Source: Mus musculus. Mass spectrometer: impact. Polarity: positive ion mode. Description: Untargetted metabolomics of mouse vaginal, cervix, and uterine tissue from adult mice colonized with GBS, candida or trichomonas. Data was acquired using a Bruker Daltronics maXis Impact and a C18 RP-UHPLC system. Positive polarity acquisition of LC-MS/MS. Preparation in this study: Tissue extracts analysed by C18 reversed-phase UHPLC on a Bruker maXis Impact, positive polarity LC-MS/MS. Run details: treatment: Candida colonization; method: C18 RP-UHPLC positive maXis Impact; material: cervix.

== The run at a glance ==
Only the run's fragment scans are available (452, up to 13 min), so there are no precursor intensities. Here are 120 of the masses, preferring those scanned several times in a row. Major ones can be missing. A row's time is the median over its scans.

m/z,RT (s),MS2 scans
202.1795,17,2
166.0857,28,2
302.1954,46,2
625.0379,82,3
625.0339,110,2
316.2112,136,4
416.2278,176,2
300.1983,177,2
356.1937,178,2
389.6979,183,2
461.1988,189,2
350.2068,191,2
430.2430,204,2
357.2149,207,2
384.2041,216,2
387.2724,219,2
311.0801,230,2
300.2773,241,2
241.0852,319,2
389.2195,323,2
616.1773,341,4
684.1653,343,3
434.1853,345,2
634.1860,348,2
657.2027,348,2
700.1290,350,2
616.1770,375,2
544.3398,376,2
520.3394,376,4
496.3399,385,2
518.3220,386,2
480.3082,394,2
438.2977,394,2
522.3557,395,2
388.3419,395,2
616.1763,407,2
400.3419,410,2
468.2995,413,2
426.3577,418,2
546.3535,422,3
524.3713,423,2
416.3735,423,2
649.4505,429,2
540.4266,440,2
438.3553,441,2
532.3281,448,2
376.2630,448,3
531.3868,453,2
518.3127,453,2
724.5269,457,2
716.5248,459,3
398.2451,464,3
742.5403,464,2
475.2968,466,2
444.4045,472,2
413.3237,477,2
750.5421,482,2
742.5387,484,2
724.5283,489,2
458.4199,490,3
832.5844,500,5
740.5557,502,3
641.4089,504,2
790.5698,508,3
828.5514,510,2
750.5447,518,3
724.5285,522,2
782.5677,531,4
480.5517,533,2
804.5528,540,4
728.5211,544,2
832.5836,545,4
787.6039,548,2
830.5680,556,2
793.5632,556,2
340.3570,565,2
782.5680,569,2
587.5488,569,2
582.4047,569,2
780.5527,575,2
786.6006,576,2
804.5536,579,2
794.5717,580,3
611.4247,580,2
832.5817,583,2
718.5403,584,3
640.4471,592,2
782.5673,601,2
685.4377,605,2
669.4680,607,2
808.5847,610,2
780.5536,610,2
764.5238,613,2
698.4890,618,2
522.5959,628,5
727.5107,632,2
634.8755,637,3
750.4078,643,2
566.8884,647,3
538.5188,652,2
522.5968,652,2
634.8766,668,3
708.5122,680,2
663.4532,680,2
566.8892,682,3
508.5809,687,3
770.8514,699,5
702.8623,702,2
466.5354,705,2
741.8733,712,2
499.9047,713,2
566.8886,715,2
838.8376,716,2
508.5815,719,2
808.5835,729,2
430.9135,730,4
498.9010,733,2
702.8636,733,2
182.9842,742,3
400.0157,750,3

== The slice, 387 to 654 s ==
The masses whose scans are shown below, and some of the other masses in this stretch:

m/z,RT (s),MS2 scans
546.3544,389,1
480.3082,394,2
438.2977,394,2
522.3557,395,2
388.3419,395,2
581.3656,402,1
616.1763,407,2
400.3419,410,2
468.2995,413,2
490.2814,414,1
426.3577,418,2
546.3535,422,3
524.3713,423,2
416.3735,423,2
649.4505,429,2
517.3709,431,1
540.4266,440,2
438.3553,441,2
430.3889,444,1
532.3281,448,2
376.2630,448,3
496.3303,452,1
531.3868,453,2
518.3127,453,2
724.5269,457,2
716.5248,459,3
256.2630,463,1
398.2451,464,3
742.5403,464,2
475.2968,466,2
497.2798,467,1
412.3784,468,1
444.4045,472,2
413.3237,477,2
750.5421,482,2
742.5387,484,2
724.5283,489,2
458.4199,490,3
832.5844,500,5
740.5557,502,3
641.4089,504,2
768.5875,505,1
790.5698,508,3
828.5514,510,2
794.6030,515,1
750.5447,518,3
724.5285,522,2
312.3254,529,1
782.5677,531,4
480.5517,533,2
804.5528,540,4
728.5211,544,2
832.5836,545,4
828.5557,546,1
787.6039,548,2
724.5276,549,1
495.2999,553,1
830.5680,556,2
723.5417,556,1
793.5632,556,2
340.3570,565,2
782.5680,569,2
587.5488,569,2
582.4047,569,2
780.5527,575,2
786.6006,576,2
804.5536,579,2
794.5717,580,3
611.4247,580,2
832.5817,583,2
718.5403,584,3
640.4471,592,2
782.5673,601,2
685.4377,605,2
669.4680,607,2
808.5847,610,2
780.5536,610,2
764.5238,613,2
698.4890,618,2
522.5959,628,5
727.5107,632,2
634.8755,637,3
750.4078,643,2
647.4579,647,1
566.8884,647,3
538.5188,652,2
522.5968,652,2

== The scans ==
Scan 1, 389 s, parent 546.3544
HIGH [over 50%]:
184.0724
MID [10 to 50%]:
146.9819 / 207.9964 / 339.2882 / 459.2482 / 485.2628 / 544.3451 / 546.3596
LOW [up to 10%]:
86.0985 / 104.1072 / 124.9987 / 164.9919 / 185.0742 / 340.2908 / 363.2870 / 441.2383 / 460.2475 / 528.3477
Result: C28H53NO7P+; most likely C28H52NO7P as [M+H]+. No structure assigned. Confidence 0.95.
Assigned peaks: 546.3596 = precursor | 339.2882 = C21H39O3+ | 184.0724 = C5H15NO4P+ | 124.9987 = C2H6O4P+ | 104.1072 = C5H14NO+

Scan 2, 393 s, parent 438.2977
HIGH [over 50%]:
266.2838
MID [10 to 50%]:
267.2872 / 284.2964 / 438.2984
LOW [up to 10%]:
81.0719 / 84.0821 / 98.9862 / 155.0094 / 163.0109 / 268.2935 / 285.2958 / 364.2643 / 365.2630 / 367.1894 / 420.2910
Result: A weak lead: LPE O-16:1, C21H44NO6P, [M+H]+. This scan alone may not settle the call. Confidence 0.56.
Assigned peaks: 438.2984 = precursor | 266.2838 = C18H36N+ | 155.0094 = C3H8O5P+

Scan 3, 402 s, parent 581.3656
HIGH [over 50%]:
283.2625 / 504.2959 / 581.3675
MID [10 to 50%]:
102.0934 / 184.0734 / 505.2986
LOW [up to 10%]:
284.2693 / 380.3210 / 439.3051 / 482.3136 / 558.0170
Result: Unassigned.

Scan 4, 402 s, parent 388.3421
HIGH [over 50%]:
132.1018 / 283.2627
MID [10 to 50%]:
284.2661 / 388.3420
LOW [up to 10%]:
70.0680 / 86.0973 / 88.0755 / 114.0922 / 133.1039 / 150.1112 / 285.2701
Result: [M+H]+ of C22H45NO4; probably 2-[bis(2-hydroxyethyl)amino]ethyl hexadecanoate, CCCCCCCCCCCCCCCC(=O)OCCN(CCO)CCO or a near isomer. Confidence 0.71.
Assigned peaks: 388.3420 = precursor | 283.2627 = C18H35O2+ | 132.1018 = C6H14NO2+ | 114.0922 = C6H12NO+ | 88.0755 = C4H10NO+

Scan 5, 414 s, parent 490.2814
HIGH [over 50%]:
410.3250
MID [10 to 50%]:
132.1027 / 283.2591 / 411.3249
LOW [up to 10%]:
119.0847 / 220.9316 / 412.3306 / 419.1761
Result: C22H45NNaO7S+; most likely C22H45NO7S as [M+Na]+. No structure assigned. This ion alone may not settle the call. Confidence 0.87.
Assigned peaks: 410.3250 = C22H45NNaO4+ loss of SO3 | 132.1027 = C6H14NO2+ | 119.0847 = C9H11+

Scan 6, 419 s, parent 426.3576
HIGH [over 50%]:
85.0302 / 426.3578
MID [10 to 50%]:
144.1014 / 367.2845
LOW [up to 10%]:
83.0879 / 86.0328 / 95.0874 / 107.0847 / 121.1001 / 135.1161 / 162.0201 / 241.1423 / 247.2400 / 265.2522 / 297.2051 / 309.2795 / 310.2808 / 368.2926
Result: Ion formula C25H48NO4+; adduct and structure open. This scan alone may not settle the call.

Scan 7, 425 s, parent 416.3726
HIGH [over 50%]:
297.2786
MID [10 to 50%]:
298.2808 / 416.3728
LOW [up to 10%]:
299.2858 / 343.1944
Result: C24H50NO4+; most likely C24H50NO4 as [M]+. No structure assigned. Confidence 0.82.
Assigned peaks: 416.3728 = precursor | 297.2786 = C19H37O2+
Structure candidates for C24H50NO4 [M]+, most likely first: CCCCCCCCCCCCCCCCC(=O)OCC[N+](C)(CCO)CCO (in silico), p=13% | none of these, p=87%

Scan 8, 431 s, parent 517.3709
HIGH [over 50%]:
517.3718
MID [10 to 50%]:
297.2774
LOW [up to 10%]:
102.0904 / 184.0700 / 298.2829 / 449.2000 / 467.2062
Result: Ion formula probably C26H54NaO8+. This ion alone may not settle the call.

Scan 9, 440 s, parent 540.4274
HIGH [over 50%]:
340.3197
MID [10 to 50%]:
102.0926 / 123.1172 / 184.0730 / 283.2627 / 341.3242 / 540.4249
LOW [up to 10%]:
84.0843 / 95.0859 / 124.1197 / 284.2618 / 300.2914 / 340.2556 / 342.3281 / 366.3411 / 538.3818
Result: C31H58NO6+; most likely C31H57NO6 as [M+H]+. No structure assigned. Confidence 0.81.
Assigned peaks: 540.4249 = precursor | 340.3197 = C21H42NO2+ | 283.2627 = C18H35O2+ | 123.1172 = C9H15+
Structure candidates for C31H57NO6 [M+H]+, most likely first: CCCCCCCCCCCCCCCC(=O)OCCN1C(C)(C)CC(OC(=O)CCC(=O)O)CC1(C)C (in silico), p=23% | none of these, p=77%

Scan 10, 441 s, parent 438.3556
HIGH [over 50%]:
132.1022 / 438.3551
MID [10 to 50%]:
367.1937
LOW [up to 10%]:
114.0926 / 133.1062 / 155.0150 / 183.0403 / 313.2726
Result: C24H49NNaO4+; most likely C24H49NO4 as [M+Na]+. No structure assigned. This scan alone may not settle the call. Confidence 0.73.
Assigned peaks: 438.3551 = precursor | 313.2726 = C19H37O3+ | 132.1022 = C6H14NO2+
Structure candidates for C24H49NO4 [M+Na]+, most likely first: CCCCCCCCCCCCCCCCCC(=O)OCCN(CCO)CCO, p=37% | none of these, p=63%

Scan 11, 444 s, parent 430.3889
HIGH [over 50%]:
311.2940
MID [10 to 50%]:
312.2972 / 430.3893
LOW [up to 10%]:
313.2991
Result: Tentatively bis(2-hydroxyethyl)-methyl-(2-octadecanoyloxyethyl)azanium, CCCCCCCCCCCCCCCCCC(=O)OCC[N+](C)(CCO)CCO or a related isomer (C25H52NO4, [M]+). Confidence 0.62.
Assigned peaks: 430.3893 = precursor | 311.2940 = C20H39O2+

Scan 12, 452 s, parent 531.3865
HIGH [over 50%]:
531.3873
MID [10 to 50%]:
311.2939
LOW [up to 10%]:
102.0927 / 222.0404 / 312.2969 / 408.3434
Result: Ion formula probably C27H56NaO8+. This ion alone may not settle the call. Confidence 0.72.
Assigned peaks: 531.3873 = precursor | 311.2939 = C20H39O2+

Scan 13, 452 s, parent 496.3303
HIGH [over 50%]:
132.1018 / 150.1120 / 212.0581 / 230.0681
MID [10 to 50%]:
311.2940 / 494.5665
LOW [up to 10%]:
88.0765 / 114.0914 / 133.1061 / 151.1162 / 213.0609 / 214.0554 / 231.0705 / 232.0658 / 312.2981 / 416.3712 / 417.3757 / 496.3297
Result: C24H50NO7S+; most likely C24H49NO7S as [M+H]+. No structure assigned. Confidence 0.93.
Assigned peaks: 496.3297 = precursor | 311.2940 = C20H39O2+ | 212.0581 = C6H14NO5S+ | 150.1120 = C6H16NO3+ | 132.1018 = C6H14NO2+
Structure candidates for C24H49NO7S [M+H]+, most likely first: CCCCCCCCCCCCCCCCCC(=O)OCCN(CCO)CCOS(=O)(=O)O (in silico), p=21% | none of these, p=79%

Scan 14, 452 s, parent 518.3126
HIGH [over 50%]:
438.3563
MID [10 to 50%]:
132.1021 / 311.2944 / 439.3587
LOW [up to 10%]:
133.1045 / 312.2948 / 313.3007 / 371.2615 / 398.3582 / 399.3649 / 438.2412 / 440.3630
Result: Elutes with scan 13, and the two masses fit one molecule, C24H49NO7S, as [M+H]+ there and [M+Na]+ here. The ion is then C24H49NNaO7S+.
Assigned peaks: 438.3563 = C24H49NNaO4+ loss of SO3 | 311.2944 = C20H39O2+ | 132.1021 = C6H14NO2+
Structure candidates for C24H49NO7S [M+Na]+, most likely first: CCCCCCCCCCCCCCCCCC(=O)OCCN(CCO)CCOS(=O)(=O)O (in silico), p=21% | none of these, p=79%

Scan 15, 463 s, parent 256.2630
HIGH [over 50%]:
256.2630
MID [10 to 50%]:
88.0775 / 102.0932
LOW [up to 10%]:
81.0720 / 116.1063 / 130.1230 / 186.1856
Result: Ion formula C16H34NO+; adduct and structure open. This scan alone may not settle the call.

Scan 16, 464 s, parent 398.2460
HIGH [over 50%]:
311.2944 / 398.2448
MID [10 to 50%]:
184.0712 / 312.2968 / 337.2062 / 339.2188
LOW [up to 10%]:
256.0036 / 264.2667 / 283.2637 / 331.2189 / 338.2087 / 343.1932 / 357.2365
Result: Ion formula probably C26H33NNaO+. This ion alone may not settle the call. Some main peaks are unassigned, so the spectrum may be mixed.

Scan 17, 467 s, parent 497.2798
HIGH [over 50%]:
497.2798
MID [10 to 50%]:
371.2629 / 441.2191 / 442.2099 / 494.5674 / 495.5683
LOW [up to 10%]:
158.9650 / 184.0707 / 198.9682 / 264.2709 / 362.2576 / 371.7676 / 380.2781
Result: Ion formula probably C24H41N4O5S+. This scan alone may not settle the call.

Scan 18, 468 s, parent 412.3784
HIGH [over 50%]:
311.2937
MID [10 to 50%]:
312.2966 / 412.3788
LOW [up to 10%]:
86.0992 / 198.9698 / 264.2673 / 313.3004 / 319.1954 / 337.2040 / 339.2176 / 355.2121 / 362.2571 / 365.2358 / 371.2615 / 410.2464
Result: Ion formula probably C25H50NO3+. This ion alone may not settle the call. Confidence 0.74.
Assigned peaks: 412.3788 = precursor | 311.2937 = C20H39O2+

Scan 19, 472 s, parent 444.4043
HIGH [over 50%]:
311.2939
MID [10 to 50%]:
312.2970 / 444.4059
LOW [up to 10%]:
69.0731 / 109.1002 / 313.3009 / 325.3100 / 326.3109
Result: Ion formula probably C26H54NO4+. Confidence 0.68.
Assigned peaks: 444.4059 = precursor | 311.2939 = C20H39O2+
Structure candidates for C26H54NO4 [M]+, most likely first: CCCCCCCCCCCCCCCCCC(=O)OCC[N+](C)(C)CCOCCO (in silico), p=11% | none of these, p=89%

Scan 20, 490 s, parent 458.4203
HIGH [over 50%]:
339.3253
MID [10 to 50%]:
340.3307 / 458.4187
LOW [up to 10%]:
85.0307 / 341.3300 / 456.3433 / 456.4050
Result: Formula candidates: C27H56NO4+, score 0.57.

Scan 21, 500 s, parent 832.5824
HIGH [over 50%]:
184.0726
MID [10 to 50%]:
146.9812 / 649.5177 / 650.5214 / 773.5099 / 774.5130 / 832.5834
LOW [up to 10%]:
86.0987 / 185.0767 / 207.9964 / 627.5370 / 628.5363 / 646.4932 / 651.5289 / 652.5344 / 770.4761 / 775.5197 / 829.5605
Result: Ion formula probably C46H84NNaO8P+. Confidence 0.61.
Assigned peaks: 832.5834 = precursor | 773.5099 = C43H75NaO8P+ loss of C3H9N | 146.9812 = C2H5NaO4P+

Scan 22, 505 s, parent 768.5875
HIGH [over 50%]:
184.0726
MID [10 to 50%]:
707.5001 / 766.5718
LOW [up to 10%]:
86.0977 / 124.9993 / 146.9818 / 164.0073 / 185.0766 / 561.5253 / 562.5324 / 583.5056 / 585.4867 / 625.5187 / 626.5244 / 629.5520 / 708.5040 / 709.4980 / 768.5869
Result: A weak lead: PC O-36:4, C44H82NO7P, [M+H]+. This scan alone may not settle the call. Confidence 0.69.
Assigned peaks: 768.5869 = precursor | 184.0726 = C5H15NO4P+

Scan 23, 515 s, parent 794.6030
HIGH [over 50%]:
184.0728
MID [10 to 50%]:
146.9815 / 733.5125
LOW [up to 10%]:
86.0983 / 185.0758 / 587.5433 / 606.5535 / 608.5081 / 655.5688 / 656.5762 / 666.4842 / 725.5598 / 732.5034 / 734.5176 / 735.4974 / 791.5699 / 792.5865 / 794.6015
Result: Ion formula probably C46H85NO7P+. Confidence 0.63.
Assigned peaks: 794.6015 = precursor | 184.0728 = C5H15NO4P+

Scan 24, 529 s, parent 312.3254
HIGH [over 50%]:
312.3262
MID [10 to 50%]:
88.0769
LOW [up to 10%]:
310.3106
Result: Ion formula C20H42NO+; adduct and structure open. This scan alone may not settle the call.

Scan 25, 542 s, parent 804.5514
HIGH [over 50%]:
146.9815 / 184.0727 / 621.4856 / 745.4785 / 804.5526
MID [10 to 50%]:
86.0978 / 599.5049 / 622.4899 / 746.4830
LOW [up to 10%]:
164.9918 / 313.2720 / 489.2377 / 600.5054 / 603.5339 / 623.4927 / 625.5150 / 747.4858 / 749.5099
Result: A weak lead: PC 36:4, C44H80NO8P, [M+Na]+. Confidence 0.61.
Assigned peaks: 804.5526 = precursor | 745.4785 = C41H71NaO8P+ loss of C3H9N | 489.2377 = C25H39NaO6P+ | 164.9918 = C2H7NaO5P+ | 146.9815 = C2H5NaO4P+

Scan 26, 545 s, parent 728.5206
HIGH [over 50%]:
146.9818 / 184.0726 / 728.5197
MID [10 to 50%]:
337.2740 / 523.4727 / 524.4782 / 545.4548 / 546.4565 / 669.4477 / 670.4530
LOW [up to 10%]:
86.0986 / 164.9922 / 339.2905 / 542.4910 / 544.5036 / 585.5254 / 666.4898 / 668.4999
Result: Ion formula probably C38H76NNaO8P+. Confidence 0.71.
Assigned peaks: 728.5197 = precursor | 669.4477 = C35H67NaO8P+ loss of C3H9N | 523.4727 = C33H63O4+ | 337.2740 = C21H37O3+ | 164.9922 = C2H7NaO5P+ | 146.9818 = C2H5NaO4P+

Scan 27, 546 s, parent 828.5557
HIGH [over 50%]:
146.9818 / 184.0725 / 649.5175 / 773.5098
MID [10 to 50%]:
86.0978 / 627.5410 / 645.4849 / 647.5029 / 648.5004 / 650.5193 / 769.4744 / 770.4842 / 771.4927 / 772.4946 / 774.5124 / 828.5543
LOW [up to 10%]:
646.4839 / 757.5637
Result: Ion formula probably C46H80NNaO8P+. Confidence 0.53.
Assigned peaks: 828.5543 = precursor | 771.4927 = C43H73NaO8P+ loss of C3H7N | 770.4842 = C43H72NaO8P+• | 647.5029 = C43H67O4+ | 146.9818 = C2H5NaO4P+

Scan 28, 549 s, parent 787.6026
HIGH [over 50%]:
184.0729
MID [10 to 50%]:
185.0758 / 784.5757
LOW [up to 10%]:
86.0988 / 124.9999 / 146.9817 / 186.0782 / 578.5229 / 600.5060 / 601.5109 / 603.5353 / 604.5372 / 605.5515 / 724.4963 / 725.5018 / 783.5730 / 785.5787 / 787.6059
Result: Ion formula C44H85NO8P+; adduct and structure open. Confidence 0.95. Likely class: Glycerophospholipids. The selected precursor is its M+1 isotope peak.

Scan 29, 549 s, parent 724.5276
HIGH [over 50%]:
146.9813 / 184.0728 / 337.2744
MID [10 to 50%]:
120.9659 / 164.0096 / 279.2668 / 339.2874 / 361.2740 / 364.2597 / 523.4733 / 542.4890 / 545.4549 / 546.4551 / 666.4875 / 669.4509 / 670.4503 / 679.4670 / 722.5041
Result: Ion formula probably C41H75NO7P+. Confidence 0.69.
Assigned peaks: 679.4670 = C39H68O7P+ loss of C2H7N | 545.4549 = C35H61O4+ | 523.4733 = C33H63O4+ | 364.2597 = C18H39NO4P+ | 361.2740 = C23H37O3+ | 337.2744 = C21H37O3+ | 184.0728 = C5H15NO4P+ | 164.0096 = C4H7NO4P+

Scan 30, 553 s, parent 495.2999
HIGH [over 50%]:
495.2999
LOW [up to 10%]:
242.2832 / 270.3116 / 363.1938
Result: Ion formula C29H45NaO3P+; adduct and structure open. This ion alone may not settle the call.

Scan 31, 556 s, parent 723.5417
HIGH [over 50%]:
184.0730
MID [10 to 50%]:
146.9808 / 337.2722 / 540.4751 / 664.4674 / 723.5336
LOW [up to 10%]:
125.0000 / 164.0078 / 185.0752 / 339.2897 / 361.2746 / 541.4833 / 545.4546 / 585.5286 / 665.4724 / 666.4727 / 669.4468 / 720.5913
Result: Ion formula probably C39H77N2NaO6P+. Confidence 0.80.
Assigned peaks: 723.5336 = precursor | 664.4674 = C36H68NNaO6P+ loss of C3H9N | 540.4751 = C34H63NNaO2+ | 337.2722 = C19H38NaO3+ | 164.0078 = C2H8NNaO4P+

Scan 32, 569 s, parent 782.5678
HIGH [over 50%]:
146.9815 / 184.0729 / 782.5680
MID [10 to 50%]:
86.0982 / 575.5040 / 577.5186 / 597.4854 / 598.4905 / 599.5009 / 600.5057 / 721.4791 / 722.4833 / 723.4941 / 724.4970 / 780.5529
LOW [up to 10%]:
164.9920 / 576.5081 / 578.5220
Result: Ion formula probably C42H82NNaO8P+. Confidence 0.86.
Assigned peaks: 782.5680 = precursor | 723.4941 = C39H73NaO8P+ loss of C3H9N | 577.5186 = C37H69O4+ | 575.5040 = C37H67O4+ | 164.9920 = C2H7NaO5P+ | 146.9815 = C2H5NaO4P+

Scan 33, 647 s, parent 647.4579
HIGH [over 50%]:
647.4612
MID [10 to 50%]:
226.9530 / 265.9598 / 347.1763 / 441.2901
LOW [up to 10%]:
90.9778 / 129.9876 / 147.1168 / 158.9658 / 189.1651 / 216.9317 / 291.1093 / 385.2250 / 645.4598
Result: Ion formula C42H64O3P+; adduct and structure open. This scan alone may not settle the call.

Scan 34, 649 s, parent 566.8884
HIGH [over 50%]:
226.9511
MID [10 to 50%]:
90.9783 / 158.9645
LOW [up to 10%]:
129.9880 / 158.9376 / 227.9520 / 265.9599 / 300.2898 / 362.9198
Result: Reads as salt cluster ion. Confidence 0.80.

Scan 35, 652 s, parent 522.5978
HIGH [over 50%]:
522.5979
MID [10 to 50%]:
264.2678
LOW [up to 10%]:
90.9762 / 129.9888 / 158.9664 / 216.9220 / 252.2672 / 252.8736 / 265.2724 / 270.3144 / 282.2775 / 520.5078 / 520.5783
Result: Ion formula C36H76N+; adduct and structure open. This scan alone may not settle the call.

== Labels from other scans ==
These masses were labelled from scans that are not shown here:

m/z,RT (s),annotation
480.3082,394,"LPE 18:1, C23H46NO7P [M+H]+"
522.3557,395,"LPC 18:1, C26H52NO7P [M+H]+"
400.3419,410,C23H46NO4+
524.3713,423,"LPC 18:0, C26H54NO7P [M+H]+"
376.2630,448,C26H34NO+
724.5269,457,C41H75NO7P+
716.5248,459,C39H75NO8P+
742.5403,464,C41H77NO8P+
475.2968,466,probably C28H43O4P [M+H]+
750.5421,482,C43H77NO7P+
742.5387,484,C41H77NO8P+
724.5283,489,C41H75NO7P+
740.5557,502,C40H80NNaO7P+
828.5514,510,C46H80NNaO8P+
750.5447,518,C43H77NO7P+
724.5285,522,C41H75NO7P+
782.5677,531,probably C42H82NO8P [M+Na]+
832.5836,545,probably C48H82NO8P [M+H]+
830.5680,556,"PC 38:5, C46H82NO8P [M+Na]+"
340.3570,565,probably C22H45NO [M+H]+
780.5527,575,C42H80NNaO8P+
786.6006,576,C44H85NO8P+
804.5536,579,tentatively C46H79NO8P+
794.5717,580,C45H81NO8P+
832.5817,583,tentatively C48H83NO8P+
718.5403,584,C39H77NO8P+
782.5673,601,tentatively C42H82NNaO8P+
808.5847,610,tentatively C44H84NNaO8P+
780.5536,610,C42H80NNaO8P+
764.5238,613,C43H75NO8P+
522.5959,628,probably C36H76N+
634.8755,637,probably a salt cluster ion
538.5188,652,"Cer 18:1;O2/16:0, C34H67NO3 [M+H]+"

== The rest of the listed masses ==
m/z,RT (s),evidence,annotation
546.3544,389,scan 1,probably C28H52NO7P [M+H]+
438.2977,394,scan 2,"tentatively LPE O-16:1, C21H44NO6P [M+H]+"
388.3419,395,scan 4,"likely 2-[bis(2-hydroxyethyl)amino]ethyl hexadecanoate or an isomer, C22H45NO4 [M+H]+, usually a lab contaminant"
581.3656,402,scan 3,unknown
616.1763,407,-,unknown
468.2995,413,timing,probably [M+H]+ of the molecule that gives 490.2814 (C22H45NO7S)
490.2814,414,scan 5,probably C22H45NO7S [M+Na]+
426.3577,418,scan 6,probably C25H48NO4+
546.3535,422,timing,probably [M+Na]+ of the molecule that gives 524.3713 (LPC 18:0)
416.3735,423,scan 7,probably C24H50NO4 [M]+
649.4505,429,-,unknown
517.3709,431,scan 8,tentatively C26H54NaO8+
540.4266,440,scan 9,probably C31H57NO6 [M+H]+
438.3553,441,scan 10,probably C24H49NO4 [M+Na]+
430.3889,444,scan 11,"tentatively bis(2-hydroxyethyl)-methyl-(2-octadecanoyloxyethyl)azanium or an isomer, C25H52NO4 [M]+, usually a lab contaminant"
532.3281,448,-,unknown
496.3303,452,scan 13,probably C24H49NO7S [M+H]+
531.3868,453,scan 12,tentatively C27H56NaO8+
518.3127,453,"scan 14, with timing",probably [M+Na]+ of the molecule that gives 496.3303 (C24H49NO7S)
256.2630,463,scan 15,probably C16H34NO+
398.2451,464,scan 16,tentatively C26H33NNaO+ (the spectrum may be mixed)
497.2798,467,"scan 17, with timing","tentatively C24H41N4O5S+, though it may just be [M+Na]+ of the molecule that gives 475.2968 (C28H43O4P)"
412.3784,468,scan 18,tentatively C25H50NO3+
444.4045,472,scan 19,tentatively C26H54NO4+
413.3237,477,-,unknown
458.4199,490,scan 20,unknown
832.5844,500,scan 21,tentatively C46H84NNaO8P+
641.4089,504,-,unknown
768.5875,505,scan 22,"tentatively PC O-36:4, C44H82NO7P [M+H]+"
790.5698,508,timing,probably [M+Na]+ of the molecule that gives 768.5875 (tentatively PC O-36:4)
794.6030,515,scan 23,tentatively C46H85NO7P+
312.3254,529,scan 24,probably C20H42NO+
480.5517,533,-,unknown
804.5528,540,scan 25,"tentatively PC 36:4, C44H80NO8P [M+Na]+"
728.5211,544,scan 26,tentatively C38H76NNaO8P+
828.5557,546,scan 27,tentatively C46H80NNaO8P+
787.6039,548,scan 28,perhaps an isotope peak of C44H85NO8P+
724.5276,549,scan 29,tentatively C41H75NO7P+
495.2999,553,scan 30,probably C29H45NaO3P+
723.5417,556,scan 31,tentatively C39H77N2NaO6P+
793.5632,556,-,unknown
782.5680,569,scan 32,tentatively C42H82NNaO8P+
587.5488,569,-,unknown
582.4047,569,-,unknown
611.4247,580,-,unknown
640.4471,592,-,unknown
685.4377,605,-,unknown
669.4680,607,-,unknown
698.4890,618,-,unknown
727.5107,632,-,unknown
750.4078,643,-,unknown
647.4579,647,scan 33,probably C42H64O3P+
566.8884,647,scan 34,probably a salt cluster ion
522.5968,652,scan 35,probably C36H76N+

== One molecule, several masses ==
- At 414 s, 2 masses probably come from one molecule, C22H45NO7S: 490.2814 [M+Na]+ and 468.2995 [M+H]+.
- At 423 s, 2 masses probably come from one molecule, LPC 18:0 (C26H54NO7P): 524.3713 [M+H]+ and 546.3535 [M+Na]+.
- At 452 s, 2 masses probably come from one molecule, C24H49NO7S: 496.3303 [M+H]+ and 518.3127 [M+Na]+.
- At 505 s, 2 masses probably come from one molecule, tentatively PC O-36:4 (C44H82NO7P): 768.5875 [M+H]+ and 790.5698 [M+Na]+.